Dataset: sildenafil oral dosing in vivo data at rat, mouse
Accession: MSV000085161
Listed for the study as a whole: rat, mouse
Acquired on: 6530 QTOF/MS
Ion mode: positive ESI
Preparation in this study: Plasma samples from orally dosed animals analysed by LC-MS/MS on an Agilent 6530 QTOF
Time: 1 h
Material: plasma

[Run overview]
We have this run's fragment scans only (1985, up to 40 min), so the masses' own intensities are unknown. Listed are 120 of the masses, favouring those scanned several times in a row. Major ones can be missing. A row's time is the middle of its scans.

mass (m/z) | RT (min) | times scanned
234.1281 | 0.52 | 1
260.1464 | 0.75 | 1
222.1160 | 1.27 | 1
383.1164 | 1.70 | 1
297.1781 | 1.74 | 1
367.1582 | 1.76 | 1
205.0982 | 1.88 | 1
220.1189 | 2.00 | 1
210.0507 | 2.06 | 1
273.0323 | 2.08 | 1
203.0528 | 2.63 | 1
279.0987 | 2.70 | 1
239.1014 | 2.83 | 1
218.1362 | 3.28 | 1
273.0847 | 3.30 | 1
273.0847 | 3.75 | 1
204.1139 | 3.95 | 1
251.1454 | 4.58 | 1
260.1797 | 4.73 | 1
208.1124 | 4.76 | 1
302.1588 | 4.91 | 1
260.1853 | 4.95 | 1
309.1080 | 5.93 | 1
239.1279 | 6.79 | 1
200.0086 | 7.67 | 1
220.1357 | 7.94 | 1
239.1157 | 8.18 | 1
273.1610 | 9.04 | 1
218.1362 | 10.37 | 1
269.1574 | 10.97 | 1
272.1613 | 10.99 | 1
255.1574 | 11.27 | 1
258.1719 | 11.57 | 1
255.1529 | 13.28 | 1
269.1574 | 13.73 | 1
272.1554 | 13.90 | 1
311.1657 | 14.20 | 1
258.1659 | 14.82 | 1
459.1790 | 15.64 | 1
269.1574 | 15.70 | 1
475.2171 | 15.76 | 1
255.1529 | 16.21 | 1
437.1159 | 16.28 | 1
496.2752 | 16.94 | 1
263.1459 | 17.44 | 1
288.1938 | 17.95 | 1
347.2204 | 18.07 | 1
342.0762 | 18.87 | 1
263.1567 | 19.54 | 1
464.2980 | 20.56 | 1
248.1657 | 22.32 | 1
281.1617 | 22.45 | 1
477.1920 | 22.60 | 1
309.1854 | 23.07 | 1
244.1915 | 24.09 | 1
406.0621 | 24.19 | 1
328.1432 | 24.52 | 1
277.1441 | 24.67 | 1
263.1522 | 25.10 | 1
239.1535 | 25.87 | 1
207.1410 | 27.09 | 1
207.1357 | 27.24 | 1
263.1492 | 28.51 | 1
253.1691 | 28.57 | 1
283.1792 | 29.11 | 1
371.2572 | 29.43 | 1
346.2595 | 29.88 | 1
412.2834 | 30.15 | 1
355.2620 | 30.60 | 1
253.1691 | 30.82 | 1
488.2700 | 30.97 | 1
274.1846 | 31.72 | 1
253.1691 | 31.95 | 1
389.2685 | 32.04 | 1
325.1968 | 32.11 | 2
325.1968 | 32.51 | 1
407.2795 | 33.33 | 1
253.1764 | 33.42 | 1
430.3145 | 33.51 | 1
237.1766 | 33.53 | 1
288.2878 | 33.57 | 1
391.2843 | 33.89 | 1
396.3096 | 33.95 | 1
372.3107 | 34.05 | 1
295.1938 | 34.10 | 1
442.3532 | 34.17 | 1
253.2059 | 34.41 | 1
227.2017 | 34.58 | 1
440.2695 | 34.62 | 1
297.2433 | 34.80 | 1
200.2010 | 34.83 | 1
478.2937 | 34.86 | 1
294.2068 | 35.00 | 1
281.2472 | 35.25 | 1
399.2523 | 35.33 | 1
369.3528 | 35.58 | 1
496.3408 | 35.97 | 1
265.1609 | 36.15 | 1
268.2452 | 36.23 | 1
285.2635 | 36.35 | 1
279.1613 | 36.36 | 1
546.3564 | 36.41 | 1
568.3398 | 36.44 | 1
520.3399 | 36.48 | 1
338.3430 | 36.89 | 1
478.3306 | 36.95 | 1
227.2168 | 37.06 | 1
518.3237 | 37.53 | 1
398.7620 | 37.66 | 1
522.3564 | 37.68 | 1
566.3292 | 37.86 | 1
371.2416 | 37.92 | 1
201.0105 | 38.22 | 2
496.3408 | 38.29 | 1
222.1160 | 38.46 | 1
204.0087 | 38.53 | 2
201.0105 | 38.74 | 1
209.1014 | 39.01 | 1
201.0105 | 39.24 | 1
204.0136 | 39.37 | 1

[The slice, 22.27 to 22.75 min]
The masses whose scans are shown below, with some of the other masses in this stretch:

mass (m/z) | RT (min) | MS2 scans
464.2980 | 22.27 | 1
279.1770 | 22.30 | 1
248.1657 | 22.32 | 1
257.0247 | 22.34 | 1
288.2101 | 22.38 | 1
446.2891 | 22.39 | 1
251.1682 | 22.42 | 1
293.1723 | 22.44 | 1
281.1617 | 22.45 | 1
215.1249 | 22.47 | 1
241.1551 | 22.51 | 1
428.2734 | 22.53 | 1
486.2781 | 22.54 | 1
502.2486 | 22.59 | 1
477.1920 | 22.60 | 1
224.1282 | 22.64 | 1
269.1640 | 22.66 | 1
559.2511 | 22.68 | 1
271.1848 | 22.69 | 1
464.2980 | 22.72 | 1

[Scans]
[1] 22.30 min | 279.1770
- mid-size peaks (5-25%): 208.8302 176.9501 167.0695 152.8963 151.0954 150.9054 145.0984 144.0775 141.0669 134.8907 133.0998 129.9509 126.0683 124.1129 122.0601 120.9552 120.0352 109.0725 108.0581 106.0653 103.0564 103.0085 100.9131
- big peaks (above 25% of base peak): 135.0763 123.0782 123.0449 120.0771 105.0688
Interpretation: Unassigned.

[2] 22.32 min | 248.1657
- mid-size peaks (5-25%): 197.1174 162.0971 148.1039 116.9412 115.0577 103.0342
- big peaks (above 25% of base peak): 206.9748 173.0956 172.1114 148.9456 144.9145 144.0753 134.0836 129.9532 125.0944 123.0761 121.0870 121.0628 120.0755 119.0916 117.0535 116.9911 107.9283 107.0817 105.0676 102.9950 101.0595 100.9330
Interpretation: By mass alone: 101.0595 C5H9O2+.

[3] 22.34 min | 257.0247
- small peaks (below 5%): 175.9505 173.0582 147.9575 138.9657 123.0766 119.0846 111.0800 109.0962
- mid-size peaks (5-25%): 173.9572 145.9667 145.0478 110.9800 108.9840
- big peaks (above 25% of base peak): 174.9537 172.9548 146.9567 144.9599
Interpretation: Likely inorganic or metal-containing ion. (p = 0.80)

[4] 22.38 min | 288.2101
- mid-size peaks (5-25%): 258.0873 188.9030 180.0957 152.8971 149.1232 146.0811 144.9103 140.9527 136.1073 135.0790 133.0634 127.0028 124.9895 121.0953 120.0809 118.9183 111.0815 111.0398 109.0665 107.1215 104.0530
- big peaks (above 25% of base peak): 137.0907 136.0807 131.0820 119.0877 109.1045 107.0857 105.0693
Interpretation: No annotation.

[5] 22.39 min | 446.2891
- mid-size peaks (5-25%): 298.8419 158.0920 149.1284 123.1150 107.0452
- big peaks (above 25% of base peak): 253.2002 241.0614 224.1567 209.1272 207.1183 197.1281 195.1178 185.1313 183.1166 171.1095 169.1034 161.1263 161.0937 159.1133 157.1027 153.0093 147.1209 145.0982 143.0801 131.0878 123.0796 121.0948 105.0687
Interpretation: Ion formula C26H40NO5+; adduct and structure open. This scan alone may not settle the call. Some main peaks are unassigned, so the spectrum may be mixed.

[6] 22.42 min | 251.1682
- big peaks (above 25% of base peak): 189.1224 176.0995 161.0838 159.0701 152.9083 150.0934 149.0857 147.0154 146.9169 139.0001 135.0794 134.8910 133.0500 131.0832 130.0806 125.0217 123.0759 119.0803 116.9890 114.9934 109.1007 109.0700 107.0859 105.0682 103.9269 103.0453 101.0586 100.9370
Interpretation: Unknown.

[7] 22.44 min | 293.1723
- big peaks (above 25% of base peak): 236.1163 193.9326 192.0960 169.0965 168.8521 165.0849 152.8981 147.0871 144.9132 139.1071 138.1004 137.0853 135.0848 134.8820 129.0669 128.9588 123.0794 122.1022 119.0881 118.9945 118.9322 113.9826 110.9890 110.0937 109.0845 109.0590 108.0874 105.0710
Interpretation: Best ion formula, uncertain: C15H26NaO4+. This scan alone may not settle the call. Some main peaks are unassigned, so the spectrum may be mixed.

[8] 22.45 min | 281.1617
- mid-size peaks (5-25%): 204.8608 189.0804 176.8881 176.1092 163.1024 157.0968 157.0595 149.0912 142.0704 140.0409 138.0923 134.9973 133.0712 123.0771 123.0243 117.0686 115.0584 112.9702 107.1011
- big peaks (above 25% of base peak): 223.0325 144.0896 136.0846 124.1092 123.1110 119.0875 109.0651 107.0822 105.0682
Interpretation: By mass alone: 157.0968 C7H13N2O2+, 109.0651 C7H9O+.

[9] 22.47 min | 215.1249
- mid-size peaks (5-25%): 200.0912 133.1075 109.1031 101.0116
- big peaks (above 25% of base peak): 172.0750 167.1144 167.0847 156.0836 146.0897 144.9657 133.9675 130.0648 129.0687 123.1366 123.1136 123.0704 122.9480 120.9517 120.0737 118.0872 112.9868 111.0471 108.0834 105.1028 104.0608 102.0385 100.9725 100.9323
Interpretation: By mass alone: 105.1028 C4H13N2O+.

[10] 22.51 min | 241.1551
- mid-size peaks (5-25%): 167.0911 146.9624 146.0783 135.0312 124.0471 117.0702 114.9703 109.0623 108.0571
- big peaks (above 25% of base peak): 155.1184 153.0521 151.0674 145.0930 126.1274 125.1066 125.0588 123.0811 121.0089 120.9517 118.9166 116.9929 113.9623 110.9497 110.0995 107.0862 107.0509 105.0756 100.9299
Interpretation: Best ion formula, uncertain: C12H21N2O3+. Some main peaks are unassigned, so the spectrum may be mixed.

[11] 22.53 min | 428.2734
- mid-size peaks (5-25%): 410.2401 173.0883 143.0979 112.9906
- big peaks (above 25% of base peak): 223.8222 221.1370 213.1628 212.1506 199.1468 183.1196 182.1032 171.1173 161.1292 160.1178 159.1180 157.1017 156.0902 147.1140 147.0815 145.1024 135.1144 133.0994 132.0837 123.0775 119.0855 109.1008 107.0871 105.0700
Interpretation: By mass alone: 171.1173 C13H15+, 157.1017 C12H13+, 119.0855 C9H11+, 109.1008 C8H13+, 105.0700 C8H9+.

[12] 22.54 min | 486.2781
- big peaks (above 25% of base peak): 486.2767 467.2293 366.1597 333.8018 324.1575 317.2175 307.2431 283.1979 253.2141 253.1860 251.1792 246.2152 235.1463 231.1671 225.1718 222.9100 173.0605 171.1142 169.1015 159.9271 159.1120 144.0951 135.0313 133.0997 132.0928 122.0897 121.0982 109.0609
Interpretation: Precursor loses C8H13NO5 to 283.1979. By mass alone: 169.1015 C13H13+.

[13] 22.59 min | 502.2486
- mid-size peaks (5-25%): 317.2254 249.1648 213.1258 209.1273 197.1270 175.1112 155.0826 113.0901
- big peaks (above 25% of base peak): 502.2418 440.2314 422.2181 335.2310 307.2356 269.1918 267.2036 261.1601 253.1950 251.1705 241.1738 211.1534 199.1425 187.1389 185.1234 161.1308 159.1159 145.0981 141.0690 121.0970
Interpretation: By mass alone: 121.0970 C4H13N2O2+.

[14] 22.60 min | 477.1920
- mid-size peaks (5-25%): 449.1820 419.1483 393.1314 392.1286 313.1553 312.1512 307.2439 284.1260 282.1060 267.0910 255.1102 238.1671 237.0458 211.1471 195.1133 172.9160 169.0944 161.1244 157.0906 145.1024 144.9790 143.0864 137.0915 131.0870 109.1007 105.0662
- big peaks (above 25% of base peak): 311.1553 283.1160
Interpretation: Likely formula C21H28N6O5S ([M+H]+, ion C21H29N6O5S+). This scan alone may not settle the call. (p = 0.71).
Peak assignments: 392.1286 = C18H22N3O5S+ loss of C3H7N3 | 313.1553 = C18H21N2O3+ | 311.1553 = C16H25NO3S+• | 282.1060 = C16H16N3S+ | 255.1102 = C12H17NO5+• | 238.1671 = C11H20N5O+ | 195.1133 = C10H15N2O2+ | 143.0864 = C11H11+ | 137.0915 = C4H13N2O3+ | 109.1007 = C8H13+ | 105.0662 = C3H9N2O2+

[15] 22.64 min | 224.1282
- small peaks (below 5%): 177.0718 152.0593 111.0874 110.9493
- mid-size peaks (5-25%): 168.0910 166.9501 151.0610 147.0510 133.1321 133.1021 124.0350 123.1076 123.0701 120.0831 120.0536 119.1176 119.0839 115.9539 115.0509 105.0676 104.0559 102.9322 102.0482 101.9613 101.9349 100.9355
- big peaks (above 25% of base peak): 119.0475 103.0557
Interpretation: Ion formula C12H18NO3+; adduct and structure open. This scan alone may not settle the call. Some main peaks are unassigned, so the spectrum may be mixed.

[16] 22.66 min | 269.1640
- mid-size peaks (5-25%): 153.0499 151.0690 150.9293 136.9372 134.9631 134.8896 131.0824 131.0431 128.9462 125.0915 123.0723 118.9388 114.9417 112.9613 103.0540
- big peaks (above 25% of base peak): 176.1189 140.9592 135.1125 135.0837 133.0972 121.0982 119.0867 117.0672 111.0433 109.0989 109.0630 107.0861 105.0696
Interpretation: By mass alone: 135.1125 C5H15N2O2+, 133.0972 C5H13N2O2+, 107.0861 C8H11+, 105.0696 C8H9+, 103.0540 C8H7+.

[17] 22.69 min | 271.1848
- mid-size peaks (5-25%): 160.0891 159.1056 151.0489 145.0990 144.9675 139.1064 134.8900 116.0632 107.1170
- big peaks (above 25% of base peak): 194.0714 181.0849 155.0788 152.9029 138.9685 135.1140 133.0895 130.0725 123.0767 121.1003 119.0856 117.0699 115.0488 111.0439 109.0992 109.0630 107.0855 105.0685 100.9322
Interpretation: By mass alone: 107.0855 C8H11+.

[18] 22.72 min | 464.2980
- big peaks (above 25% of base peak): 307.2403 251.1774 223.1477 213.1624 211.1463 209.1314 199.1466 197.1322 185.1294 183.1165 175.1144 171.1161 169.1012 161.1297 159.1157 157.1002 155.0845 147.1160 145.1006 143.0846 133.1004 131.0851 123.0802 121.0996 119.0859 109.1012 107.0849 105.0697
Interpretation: By mass alone: 169.1012 C13H13+, 119.0859 C9H11+, 109.1012 C8H13+, 105.0697 C8H9+.

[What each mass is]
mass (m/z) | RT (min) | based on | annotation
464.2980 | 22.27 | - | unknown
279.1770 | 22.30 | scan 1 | unknown
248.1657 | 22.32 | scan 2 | unknown
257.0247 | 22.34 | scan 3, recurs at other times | probably an inorganic or metal-containing ion (perhaps background, or a peak's tail)
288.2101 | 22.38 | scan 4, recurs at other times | unknown (perhaps background, or a peak's tail)
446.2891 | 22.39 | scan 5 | probably C26H40NO5+ (the spectrum may be mixed)
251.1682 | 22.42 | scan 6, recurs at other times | unknown (perhaps background, or a peak's tail)
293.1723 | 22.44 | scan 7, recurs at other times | tentatively C15H26NaO4+ (the spectrum may be mixed) (perhaps background, or a peak's tail)
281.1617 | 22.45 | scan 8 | unknown
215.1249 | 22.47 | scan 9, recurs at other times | unknown (perhaps background, or a peak's tail)
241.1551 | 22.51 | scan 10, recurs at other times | tentatively C12H21N2O3+ (the spectrum may be mixed) (perhaps background, or a peak's tail)
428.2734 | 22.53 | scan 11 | unknown
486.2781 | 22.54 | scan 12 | unknown
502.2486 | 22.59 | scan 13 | unknown
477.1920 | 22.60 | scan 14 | probably C21H28N6O5S [M+H]+
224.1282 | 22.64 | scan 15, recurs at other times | probably C12H18NO3+ (the spectrum may be mixed) (perhaps background, or a peak's tail)
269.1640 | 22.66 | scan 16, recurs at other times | unknown (perhaps background, or a peak's tail)
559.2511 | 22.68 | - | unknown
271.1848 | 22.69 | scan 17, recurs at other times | unknown (perhaps background, or a peak's tail)
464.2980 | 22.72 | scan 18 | unknown